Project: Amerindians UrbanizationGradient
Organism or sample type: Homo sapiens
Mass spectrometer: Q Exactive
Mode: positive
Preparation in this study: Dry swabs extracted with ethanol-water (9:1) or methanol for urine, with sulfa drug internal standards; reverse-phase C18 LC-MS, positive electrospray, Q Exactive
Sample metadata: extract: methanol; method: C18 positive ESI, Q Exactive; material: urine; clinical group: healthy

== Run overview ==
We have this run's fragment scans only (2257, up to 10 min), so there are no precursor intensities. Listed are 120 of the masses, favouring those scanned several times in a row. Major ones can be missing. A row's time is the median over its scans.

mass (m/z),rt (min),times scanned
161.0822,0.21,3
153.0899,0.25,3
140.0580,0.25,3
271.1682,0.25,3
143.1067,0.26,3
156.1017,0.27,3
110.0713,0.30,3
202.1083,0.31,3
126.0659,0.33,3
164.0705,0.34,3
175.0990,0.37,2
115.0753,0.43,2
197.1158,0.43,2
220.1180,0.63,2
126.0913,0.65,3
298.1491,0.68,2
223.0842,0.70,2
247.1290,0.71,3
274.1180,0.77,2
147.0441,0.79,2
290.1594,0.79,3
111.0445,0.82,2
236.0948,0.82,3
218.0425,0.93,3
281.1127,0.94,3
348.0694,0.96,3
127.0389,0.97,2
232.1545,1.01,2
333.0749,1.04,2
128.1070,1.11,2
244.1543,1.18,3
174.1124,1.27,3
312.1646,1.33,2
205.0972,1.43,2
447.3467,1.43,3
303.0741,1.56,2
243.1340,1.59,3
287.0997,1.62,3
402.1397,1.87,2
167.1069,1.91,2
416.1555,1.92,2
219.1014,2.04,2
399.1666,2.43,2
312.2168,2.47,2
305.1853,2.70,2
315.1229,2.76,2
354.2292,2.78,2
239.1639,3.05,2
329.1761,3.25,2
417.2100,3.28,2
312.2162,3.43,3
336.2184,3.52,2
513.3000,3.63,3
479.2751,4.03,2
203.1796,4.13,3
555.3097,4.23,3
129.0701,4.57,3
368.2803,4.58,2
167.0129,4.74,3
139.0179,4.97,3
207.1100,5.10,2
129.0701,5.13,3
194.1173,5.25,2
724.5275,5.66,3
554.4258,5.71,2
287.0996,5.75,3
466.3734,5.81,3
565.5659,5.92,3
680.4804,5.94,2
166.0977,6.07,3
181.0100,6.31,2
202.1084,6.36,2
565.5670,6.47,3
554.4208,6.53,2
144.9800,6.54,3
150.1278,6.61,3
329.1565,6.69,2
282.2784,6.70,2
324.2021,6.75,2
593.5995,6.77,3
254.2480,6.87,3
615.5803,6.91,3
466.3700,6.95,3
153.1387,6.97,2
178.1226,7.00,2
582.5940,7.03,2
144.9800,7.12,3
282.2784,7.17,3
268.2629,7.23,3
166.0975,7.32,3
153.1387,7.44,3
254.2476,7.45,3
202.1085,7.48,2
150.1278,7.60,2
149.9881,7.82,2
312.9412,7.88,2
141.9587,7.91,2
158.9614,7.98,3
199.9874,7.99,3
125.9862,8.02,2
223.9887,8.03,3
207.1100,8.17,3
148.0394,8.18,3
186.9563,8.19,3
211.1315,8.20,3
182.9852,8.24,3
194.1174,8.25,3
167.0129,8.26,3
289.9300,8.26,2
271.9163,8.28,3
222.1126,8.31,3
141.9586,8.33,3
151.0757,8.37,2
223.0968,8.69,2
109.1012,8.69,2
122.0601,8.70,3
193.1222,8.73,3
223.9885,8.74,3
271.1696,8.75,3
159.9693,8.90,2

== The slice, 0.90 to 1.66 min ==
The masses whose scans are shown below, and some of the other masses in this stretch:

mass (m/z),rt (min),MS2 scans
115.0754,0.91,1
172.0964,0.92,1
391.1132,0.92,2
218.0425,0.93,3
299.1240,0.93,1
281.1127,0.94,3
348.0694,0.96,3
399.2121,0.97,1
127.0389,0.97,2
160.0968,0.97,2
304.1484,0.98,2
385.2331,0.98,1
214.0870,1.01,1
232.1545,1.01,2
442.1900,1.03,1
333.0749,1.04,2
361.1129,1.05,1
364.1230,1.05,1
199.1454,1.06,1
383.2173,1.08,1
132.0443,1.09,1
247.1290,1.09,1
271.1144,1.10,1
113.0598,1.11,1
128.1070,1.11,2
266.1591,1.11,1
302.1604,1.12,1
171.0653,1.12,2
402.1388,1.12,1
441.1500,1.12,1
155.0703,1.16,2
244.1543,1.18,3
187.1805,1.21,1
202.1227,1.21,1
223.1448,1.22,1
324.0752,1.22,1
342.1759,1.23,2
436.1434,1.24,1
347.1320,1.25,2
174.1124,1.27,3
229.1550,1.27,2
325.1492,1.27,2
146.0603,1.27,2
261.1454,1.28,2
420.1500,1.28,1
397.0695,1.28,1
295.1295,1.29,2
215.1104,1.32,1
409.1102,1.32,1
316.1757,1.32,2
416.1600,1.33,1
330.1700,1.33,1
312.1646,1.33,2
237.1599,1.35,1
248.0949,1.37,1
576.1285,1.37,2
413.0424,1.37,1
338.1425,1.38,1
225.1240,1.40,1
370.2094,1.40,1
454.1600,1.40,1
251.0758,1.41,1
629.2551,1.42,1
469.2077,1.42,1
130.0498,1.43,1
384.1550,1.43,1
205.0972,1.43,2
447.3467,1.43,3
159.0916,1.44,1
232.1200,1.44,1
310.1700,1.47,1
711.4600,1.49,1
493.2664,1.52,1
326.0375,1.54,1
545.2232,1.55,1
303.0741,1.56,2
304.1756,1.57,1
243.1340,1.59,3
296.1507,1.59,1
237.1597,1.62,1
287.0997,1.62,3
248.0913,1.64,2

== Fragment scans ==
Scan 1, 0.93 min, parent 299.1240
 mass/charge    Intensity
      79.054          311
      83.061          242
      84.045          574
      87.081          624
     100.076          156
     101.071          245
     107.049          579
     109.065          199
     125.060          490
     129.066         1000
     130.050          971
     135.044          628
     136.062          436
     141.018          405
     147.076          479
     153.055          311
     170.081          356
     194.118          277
Likely formula C13H18N2O6 ([M+H]+, ion C13H19N2O6+). Confidence 0.84. Class: Carboxylic acids and derivatives.
Peaks:
79.054 C6H7+
83.061 C4H7N2+
84.045 C4H6NO+
87.081 C5H11O+
100.076 C5H10NO+
101.071 C4H9N2O+
107.049 C7H7O+
109.065 C7H9O+
125.060 C7H9O2+
129.066 C5H9N2O2+
130.050 C5H8NO3+
135.044 C8H7O2+
141.018 C6H5O4+
147.076 C5H11N2O3+
153.055 C8H9O3+
170.081 C8H12NO3+
194.118 C11H16NO2+

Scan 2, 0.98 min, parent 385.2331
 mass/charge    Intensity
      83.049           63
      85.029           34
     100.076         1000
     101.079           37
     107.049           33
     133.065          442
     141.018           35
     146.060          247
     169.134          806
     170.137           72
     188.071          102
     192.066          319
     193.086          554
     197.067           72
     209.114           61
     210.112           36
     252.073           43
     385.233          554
Ion formula probably C19H33N2O6+. Confidence 0.66.
Peaks:
83.049 C5H7O+
100.076 C5H10NO+
133.065 C9H9O+
146.060 C9H8NO+
169.134 C9H17N2O+
188.071 C11H10NO2+
192.066 C10H10NO3+
193.086 C11H13O3+
209.114 C7H17N2O5+
385.233 precursor

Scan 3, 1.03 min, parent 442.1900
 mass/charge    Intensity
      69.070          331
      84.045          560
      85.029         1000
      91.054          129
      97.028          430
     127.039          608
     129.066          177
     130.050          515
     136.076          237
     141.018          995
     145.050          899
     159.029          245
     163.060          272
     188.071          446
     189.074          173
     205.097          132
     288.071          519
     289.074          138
Composition C17H32NO12+; not identified further. Confidence 1.00.
Peaks:
69.070 C5H9+
85.029 C4H5O2+
91.054 C7H7+
97.028 C5H5O2+
127.039 C6H7O3+
141.018 C6H5O4+
145.050 C6H9O4+
159.029 C6H7O5+
163.060 C6H11O5+
188.071 C11H10NO2+

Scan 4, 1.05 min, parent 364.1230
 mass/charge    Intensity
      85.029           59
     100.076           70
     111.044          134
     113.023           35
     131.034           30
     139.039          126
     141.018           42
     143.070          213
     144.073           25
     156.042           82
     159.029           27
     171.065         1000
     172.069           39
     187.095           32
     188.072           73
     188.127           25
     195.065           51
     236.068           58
Likely formula C14H18O10 ([M+NH4]+, ion C14H22NO10+). Confidence 0.96. Class: Organooxygen compounds.
Peaks:
85.029 C4H5O2+
111.044 C6H7O2+
139.039 C7H7O3+
141.018 C6H5O4+
143.070 C7H11O3+
171.065 C8H11O4+
188.072 C11H10NO2+
195.065 C10H11O4+

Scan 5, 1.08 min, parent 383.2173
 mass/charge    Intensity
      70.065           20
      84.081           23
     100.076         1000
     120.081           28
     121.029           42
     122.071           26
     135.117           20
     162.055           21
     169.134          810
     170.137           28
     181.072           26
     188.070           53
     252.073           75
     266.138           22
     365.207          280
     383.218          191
Ion formula probably C19H31N2O6+. Confidence 0.65.
Peaks:
100.076 C5H10NO+
121.029 C7H5O2+
169.134 C9H17N2O+
188.070 C11H10NO2+
365.207 C19H29N2O5+
383.218 precursor

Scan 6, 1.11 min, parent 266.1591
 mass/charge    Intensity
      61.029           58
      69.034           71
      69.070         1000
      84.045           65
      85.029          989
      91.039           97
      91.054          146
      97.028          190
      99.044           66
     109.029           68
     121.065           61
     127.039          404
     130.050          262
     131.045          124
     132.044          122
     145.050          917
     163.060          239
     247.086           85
Composition C11H24NO6+; not identified further. Confidence 1.00.
Peaks:
61.029 C2H5O2+
69.034 C4H5O+
69.070 C5H9+
85.029 C4H5O2+
91.039 C3H7O3+
91.054 C7H7+
97.028 C5H5O2+
99.044 C5H7O2+
109.029 C6H5O2+
121.065 C8H9O+
127.039 C6H7O3+
145.050 C6H9O4+
163.060 C6H11O5+

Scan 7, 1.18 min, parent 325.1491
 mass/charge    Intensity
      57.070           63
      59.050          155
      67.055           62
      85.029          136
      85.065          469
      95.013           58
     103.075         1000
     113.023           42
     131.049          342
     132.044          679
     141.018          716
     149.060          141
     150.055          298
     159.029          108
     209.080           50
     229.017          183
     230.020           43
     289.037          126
Likely formula C13H24O9 ([M+H]+, ion C13H25O9+). Confidence 0.96.
Peaks:
57.070 C4H9+
59.050 C3H7O+
67.055 C5H7+
85.029 C4H5O2+
85.065 C5H9O+
95.013 C5H3O2+
103.075 C5H11O2+
113.023 C5H5O3+
131.049 C9H7O+
141.018 C6H5O4+
149.060 C9H9O2+
159.029 C6H7O5+
209.080 C11H13O4+

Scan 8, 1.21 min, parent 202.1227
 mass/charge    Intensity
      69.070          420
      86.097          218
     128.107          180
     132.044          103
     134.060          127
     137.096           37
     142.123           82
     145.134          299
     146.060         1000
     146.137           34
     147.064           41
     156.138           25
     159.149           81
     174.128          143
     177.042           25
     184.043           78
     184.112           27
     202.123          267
Likely formula C13H15NO ([M+H]+, ion C13H16NO+). Confidence 0.81. Class: Indoles and derivatives.
Peaks:
69.070 C5H9+
86.097 C5H12N+
132.044 C8H6NO+
134.060 C8H8NO+
146.060 C9H8NO+
174.128 C12H16N+
202.123 precursor

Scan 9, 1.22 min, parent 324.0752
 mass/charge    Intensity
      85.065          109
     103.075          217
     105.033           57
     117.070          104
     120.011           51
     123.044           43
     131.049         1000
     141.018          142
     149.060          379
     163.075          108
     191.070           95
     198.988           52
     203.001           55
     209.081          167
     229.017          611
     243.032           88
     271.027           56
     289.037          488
Likely formula C11H14O8S ([M+NH4]+, ion C11H18NO8S+). Confidence 0.91.
Peaks:
85.065 C5H9O+
103.075 C5H11O2+
105.033 C7H5O+
117.070 C9H9+
123.044 C7H7O2+
131.049 C9H7O+
141.018 C6H5O4+
149.060 C9H9O2+
163.075 C10H11O2+
203.001 C7H7O5S+
229.017 C9H9O5S+
243.032 C10H11O5S+
271.027 C11H11O6S+
289.037 C11H13O7S+
Possible structures for C11H14O8S [M+NH4]+ (probability):
4-hydroxy-5-(4-hydroxy-3-sulfooxyphenyl)pentanoic acid, O=C(O)CCC(O)Cc1ccc(O)c(OS(=O)(=O)O)c1 0.25
4-Hydroxy-5-(3',4'-dihydroxyphenyl)-valeric acid 4'-sulfate, O=C(O)CCC(O)Cc1ccc(OS(=O)(=O)O)c(O)c1 0.07
4-hydroxy-5-(dihydroxyphenyl)-valeric acid-O-sulphate, O=C(CCC(O)Cc1ccc(O)c(O)c1)OS(=O)(=O)O 0.03
other 0.65

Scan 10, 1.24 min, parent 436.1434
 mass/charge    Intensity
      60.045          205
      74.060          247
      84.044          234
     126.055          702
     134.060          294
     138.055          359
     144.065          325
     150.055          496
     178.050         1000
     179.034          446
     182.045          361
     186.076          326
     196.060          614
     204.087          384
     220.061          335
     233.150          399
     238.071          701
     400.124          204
Likely formula C17H25NO12 ([M+H]+, ion C17H26NO12+). Confidence 0.95.
Peaks:
60.045 C2H6NO+
74.060 C3H8NO+
84.044 C4H6NO+
126.055 C6H8NO2+
134.060 C8H8NO+
138.055 C7H8NO2+
144.065 C6H10NO3+
150.055 C8H8NO2+
178.050 C9H8NO3+
179.034 C9H7O4+
182.045 C8H8NO4+
186.076 C8H12NO4+
196.060 C9H10NO4+
204.087 C8H14NO5+
220.061 C11H10NO4+
238.071 C11H12NO5+
400.124 C17H22NO10+
Possible structures for C17H25NO12 [M+H]+ (probability):
CC(=O)NC1C(O)CC(O)(C(=O)O)OC1C(OC(C)=O)C(COC(C)=O)OC(C)=O 0.46
CC(=O)NC1C(OC(C)=O)CC(O)(C(=O)O)OC1C(OC(C)=O)C(O)COC(C)=O 0.22
CC(=O)NC1C(OC(C)=O)CC(O)(C(=O)O)OC1C(O)C(COC(C)=O)OC(C)=O 0.06
other 0.26

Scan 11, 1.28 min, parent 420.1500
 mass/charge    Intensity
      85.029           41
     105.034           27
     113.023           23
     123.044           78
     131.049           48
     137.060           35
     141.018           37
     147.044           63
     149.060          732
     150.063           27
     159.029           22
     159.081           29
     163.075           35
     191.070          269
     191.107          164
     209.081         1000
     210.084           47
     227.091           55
Likely formula C17H22O11 ([M+NH4]+, ion C17H26NO11+). Confidence 0.94.
Peaks:
85.029 C4H5O2+
123.044 C7H7O2+
131.049 C9H7O+
147.044 C9H7O2+
149.060 C9H9O2+
191.070 C11H11O3+
191.107 C12H15O2+
209.081 C11H13O4+
227.091 C11H15O5+
Possible structures for C17H22O11 [M+NH4]+ (probability):
O=C(CCC(O)Cc1ccc(O)c(O)c1)OC1OC(C(=O)O)C(O)C(O)C1O 0.18
O=C(CCC(O)Cc1cc(O)cc(O)c1)OC1OC(C(=O)O)C(O)C(O)C1O 0.04
other 0.78

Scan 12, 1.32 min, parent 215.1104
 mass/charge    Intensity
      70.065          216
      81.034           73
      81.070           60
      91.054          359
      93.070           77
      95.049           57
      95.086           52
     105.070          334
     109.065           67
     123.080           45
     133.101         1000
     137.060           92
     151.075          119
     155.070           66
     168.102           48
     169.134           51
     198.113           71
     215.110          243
Low-mass fragments fit 95.086 C7H11+, 93.070 C7H9+, 81.070 C6H9+, 81.034 C5H5O+. No formula scored well. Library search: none.

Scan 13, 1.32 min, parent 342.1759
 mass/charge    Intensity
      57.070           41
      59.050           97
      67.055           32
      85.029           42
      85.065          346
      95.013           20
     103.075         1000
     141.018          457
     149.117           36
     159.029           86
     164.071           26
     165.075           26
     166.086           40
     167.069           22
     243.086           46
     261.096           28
Appears at about the same time as scan 7, and together they fit one molecule, C13H24O9, as [M+H]+ there and [M+NH4]+ here. The ion is then C13H28NO9+.
Peaks:
57.070 C4H9+
59.050 C3H7O+
85.029 C4H5O2+
85.065 C5H9O+
103.075 C5H11O2+
141.018 C6H5O4+
159.029 C6H7O5+
166.086 C9H12NO2+
243.086 C11H15O6+

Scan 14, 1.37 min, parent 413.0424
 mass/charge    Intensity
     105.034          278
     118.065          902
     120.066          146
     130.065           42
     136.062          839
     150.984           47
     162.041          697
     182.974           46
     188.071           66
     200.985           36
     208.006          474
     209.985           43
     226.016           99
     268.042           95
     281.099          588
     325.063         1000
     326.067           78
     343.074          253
Low-mass fragments fit 120.066 C4H10NO3+, 118.065 C8H8N+. No formula scored well. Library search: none.

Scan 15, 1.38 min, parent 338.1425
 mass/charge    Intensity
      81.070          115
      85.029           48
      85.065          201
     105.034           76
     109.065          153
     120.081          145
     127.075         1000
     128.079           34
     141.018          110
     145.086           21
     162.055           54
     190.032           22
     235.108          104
Likely formula C13H20O9 ([M+NH4]+, ion C13H24NO9+). Confidence 0.83.
Peaks:
81.070 C6H9+
85.029 C4H5O2+
85.065 C5H9O+
105.034 C7H5O+
109.065 C7H9O+
127.075 C7H11O2+
141.018 C6H5O4+
162.055 C9H8NO2+

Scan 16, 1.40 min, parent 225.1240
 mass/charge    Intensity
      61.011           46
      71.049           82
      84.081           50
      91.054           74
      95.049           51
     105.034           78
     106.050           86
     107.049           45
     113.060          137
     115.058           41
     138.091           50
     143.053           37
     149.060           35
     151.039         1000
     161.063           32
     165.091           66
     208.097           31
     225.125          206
Ion formula probably C11H17N2O3+. This scan alone may not settle the call. Confidence 0.79.
Peaks:
71.049 C4H7O+
84.081 C5H10N+
91.054 C7H7+
95.049 C6H7O+
105.034 C7H5O+
106.050 C3H8NO3+
107.049 C7H7O+
113.060 C6H9O2+
138.091 C8H12NO+
151.039 C8H7O3+
165.091 C10H13O2+
225.125 precursor

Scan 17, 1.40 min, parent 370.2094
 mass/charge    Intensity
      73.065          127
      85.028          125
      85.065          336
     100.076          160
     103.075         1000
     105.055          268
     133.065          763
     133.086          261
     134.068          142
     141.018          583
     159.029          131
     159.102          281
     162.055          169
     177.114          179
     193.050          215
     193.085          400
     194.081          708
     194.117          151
Low-mass fragments fit 159.102 C8H15O3+, 105.055 C4H9O3+, 85.065 C5H9O+, 85.028 C4H5O2+, 73.065 C4H9O+. No formula scored well. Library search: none.

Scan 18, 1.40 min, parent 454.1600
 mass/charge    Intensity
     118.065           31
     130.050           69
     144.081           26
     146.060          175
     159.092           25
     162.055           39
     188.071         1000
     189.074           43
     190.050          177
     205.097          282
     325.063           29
Ion formula probably C18H29N3NaO7S+. This ion alone may not settle the call. Confidence 0.58.
Peaks:
130.050 C5H8NO3+
146.060 C9H8NO+
188.071 C11H10NO2+
190.050 C10H8NO3+
205.097 C11H13N2O2+

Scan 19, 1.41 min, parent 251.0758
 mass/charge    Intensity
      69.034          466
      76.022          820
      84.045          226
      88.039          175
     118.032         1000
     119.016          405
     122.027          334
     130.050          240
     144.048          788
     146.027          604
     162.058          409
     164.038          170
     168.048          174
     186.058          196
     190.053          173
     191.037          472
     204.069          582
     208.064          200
Low-mass fragments fit 130.050 C5H8NO3+, 88.039 C3H6NO2+, 84.045 C4H6NO+, 69.034 C4H5O+. No formula scored well. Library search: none.

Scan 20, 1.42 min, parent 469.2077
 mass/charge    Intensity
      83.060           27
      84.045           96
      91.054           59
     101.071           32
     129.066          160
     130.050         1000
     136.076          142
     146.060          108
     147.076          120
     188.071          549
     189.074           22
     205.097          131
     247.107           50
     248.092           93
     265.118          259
Ion formula probably C24H29N4O6+. Confidence 0.76. Class: Carboxylic acids and derivatives.
Peaks:
84.045 C4H6NO+
91.054 C7H7+
129.066 C5H9N2O2+
130.050 C5H8NO3+
136.076 C8H10NO+
146.060 C9H8NO+
147.076 C5H11N2O3+
188.071 C11H10NO2+
205.097 C11H13N2O2+
247.107 C13H15N2O3+
248.092 C13H14NO4+
265.118 C13H17N2O4+

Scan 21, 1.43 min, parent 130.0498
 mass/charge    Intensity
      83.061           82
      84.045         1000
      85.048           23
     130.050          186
Composition C5H8NO3+; not identified further. May be an in-source fragment. Confidence 1.00.
Peaks:
84.045 C4H6NO+
130.050 precursor

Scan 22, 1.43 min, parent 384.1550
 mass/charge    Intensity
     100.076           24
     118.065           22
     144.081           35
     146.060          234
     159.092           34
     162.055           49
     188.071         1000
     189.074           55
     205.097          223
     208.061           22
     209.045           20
Ion formula probably C20H22N3O5+. Confidence 0.70. Class: Carboxylic acids and derivatives.
Peaks:
146.060 C9H8NO+
162.055 C9H8NO2+
188.071 C11H10NO2+
205.097 C11H13N2O2+

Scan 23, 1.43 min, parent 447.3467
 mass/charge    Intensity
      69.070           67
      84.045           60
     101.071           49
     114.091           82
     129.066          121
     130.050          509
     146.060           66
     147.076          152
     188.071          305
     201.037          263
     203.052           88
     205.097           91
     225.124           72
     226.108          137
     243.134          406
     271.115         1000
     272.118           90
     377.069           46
Low-mass fragments fit 147.076 C5H11N2O3+, 130.050 C5H8NO3+, 129.066 C5H9N2O2+, 114.091 C6H12NO+, 84.045 C4H6NO+, 69.070 C5H9+. No formula scored well. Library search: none.

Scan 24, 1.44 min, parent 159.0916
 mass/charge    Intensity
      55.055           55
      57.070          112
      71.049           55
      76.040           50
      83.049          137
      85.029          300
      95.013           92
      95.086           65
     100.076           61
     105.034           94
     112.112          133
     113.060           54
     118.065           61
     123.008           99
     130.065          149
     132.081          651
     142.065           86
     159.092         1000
Likely formula C10H10N2 ([M+H]+, ion C10H11N2+).

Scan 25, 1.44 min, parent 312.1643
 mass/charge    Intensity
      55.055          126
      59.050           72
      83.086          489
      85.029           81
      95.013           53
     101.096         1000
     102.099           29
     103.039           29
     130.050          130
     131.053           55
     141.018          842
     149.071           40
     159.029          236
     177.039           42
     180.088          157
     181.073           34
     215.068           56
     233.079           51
Likely formula C12H22O8 ([M+NH4]+, ion C12H26NO8+). This scan alone may not settle the call. Confidence 0.82.
Peaks:
55.055 C4H7+
59.050 C3H7O+
83.086 C6H11+
85.029 C4H5O2+
95.013 C5H3O2+
101.096 C6H13O+
141.018 C6H5O4+
159.029 C6H7O5+

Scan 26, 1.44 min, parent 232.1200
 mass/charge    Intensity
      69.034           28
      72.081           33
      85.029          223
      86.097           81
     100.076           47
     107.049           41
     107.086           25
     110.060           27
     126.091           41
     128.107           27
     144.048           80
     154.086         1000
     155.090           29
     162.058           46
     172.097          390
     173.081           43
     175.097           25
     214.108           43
Low-mass fragments fit 154.086 C8H12NO2+, 86.097 C5H12N+, 85.029 C4H5O2+. No formula scored well. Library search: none.

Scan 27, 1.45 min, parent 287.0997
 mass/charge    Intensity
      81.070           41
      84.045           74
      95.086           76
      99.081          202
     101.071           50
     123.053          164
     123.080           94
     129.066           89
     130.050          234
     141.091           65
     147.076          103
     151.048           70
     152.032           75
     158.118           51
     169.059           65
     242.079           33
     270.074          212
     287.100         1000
Tentatively Phenylacetylglutamine, NC(=O)CCC(NC(=O)Cc1ccccc1)C(=O)O (C13H16N2O4, [M+Na]+). Confidence 0.65. Class: Carboxylic acids and derivatives.
Peaks:
81.070 C6H9+
84.045 C4H6NO+
95.086 C7H11+
99.081 C6H11O+
101.071 C4H9N2O+
123.053 C4H8N2NaO+
123.080 C8H11O+
129.066 C5H9N2O2+
130.050 C5H8NO3+
141.091 C8H13O2+
147.076 C5H11N2O3+
151.048 C5H8N2NaO2+
152.032 C5H7NNaO3+
169.059 C5H10N2NaO3+
242.079 C12H13NNaO3+
270.074 C13H13NNaO4+
287.100 precursor
Possible structures for C13H16N2O4 [M+Na]+ (probability):
Phenylacetylglutamine, NC(=O)CCC(NC(=O)Cc1ccccc1)C(=O)O 0.65
other 0.35

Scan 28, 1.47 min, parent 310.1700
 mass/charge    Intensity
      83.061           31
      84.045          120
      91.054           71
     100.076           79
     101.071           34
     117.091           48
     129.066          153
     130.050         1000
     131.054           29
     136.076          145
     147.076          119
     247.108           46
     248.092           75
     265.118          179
Low-mass fragments fit 91.054 C7H7+, 84.045 C4H6NO+. No formula scored well. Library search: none.

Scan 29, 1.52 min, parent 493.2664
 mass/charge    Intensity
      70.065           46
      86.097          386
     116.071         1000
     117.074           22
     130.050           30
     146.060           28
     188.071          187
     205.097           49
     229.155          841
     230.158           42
Ion formula probably C24H37N4O7+. Confidence 0.66.
Peaks:
70.065 C4H8N+
86.097 C5H12N+
116.071 C5H10NO2+
188.071 C11H10NO2+
205.097 C11H13N2O2+
229.155 C11H21N2O3+

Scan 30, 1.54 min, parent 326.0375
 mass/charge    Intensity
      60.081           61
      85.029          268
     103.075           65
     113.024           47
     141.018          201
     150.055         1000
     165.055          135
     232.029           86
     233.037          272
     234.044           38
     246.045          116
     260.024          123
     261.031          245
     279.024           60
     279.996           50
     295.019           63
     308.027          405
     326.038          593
[M+H]+ of C11H11N5O3S2, probably Urothion, CSc1c(C(O)CO)sc2nc3nc(N)[nH]c(=O)c3nc12. Confidence 0.76.
Peaks:
85.029 C4H5O2+
113.024 C5H5O3+
150.055 C8H8NO2+
232.029 C9H6N5OS+
246.045 C10H8N5OS+
260.024 C10H6N5O2S+
261.031 C10H7N5O2S+•
279.996 C9H6N5O2S2+
308.027 C11H10N5O2S2+
326.038 precursor
Possible structures for C11H11N5O3S2 [M+H]+ (probability):
Urothion, CSc1c(C(O)CO)sc2nc3nc(N)[nH]c(=O)c3nc12 0.76
other 0.24

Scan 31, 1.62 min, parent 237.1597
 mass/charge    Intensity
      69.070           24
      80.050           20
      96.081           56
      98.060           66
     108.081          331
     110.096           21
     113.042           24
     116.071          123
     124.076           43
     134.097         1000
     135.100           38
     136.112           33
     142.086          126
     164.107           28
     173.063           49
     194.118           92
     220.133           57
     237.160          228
Ion formula probably C13H21N2O2+. Confidence 0.85.
Peaks:
96.081 C6H10N+
98.060 C5H8NO+
108.081 C7H10N+
116.071 C5H10NO2+
124.076 C7H10NO+
134.097 C9H12N+
142.086 C7H12NO2+
194.118 C11H16NO2+
220.133 C13H18NO2+
237.160 precursor

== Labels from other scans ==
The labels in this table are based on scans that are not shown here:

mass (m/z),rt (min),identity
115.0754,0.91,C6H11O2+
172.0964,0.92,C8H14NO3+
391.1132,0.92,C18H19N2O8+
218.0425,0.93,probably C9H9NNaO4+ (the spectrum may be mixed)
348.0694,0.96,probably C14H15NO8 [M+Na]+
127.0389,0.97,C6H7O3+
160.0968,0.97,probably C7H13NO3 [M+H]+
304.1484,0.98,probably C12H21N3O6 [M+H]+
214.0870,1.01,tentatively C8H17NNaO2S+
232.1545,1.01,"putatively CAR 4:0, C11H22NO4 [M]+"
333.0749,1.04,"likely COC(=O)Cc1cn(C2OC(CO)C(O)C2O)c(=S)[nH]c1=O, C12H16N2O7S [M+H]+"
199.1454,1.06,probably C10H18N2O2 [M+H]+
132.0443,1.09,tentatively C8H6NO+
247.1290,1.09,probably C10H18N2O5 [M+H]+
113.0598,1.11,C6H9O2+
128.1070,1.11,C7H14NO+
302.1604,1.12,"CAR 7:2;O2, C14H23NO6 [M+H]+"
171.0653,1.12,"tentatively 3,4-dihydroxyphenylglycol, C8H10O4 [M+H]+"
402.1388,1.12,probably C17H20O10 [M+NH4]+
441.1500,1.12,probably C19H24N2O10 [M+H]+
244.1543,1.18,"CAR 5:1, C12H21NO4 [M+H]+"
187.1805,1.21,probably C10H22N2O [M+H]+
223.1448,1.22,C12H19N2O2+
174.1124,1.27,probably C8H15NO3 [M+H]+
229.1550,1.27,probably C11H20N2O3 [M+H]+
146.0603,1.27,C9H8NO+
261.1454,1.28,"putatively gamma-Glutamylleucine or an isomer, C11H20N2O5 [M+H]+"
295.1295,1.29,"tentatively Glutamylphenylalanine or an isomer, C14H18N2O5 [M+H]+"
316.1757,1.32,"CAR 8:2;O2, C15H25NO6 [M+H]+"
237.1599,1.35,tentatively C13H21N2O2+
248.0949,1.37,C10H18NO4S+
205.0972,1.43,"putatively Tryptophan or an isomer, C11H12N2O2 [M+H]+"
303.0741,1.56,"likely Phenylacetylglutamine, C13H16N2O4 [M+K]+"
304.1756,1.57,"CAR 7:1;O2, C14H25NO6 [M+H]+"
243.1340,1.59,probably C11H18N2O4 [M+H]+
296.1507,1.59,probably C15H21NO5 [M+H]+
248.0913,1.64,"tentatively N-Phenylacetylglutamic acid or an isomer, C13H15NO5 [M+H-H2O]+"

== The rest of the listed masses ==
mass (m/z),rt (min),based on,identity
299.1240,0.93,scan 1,probably C13H18N2O6 [M+H]+
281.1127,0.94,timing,probably [M+H-H2O]+ of the molecule that gives 299.1240 (C13H18N2O6)
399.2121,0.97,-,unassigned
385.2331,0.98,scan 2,tentatively C19H33N2O6+
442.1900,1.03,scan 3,C17H32NO12+
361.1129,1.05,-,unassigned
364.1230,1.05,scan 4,probably C14H18O10 [M+NH4]+
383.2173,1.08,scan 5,tentatively C19H31N2O6+
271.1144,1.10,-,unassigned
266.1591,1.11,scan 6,C11H24NO6+
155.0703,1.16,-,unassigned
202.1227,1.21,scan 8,probably C13H15NO [M+H]+
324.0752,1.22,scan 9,probably C11H14O8S [M+NH4]+
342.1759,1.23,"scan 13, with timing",probably [M+NH4]+ of the molecule that gives 325.1492 (C13H24O9)
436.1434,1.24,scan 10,probably C17H25NO12 [M+H]+
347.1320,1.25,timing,probably [M+Na]+ of the molecule that gives 325.1492 (C13H24O9)
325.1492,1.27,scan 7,probably C13H24O9 [M+H]+
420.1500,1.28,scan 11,probably C17H22O11 [M+NH4]+
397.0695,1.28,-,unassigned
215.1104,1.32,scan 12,unassigned
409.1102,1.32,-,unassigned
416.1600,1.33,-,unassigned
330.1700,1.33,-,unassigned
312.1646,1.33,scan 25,probably C12H22O8 [M+NH4]+
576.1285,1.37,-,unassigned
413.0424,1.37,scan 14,unassigned
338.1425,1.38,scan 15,probably C13H20O9 [M+NH4]+
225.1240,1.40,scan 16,tentatively C11H17N2O3+
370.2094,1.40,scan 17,unassigned
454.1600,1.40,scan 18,tentatively C18H29N3NaO7S+
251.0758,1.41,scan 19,unassigned
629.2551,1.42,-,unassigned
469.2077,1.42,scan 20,tentatively C24H29N4O6+
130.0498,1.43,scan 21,C5H8NO3+
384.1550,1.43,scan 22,tentatively C20H22N3O5+
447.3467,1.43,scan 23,unassigned
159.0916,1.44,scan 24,probably C10H10N2 [M+H]+
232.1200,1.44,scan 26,unassigned
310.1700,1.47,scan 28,unassigned
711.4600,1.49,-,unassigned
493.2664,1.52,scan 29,tentatively C24H37N4O7+
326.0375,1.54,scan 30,"likely Urothion, C11H11N5O3S2 [M+H]+"
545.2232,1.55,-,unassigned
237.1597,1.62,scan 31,tentatively C13H21N2O2+
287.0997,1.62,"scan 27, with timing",probably [M+Na]+ of the molecule that gives 303.0741 (likely Phenylacetylglutamine)

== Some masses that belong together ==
- At 0.93 min, 2 masses probably come from one molecule, C13H18N2O6: 299.1240 [M+H]+ and 281.1127 [M+H-H2O]+.
- At 1.27 min, 3 masses probably come from one molecule, C13H24O9: 325.1492 [M+H]+, 347.1320 [M+Na]+ and 342.1759 [M+NH4]+.
- At 1.56 min, 2 masses probably come from one molecule, likely Phenylacetylglutamine (C13H16N2O4): 303.0741 [M+K]+ and 287.0997 [M+Na]+.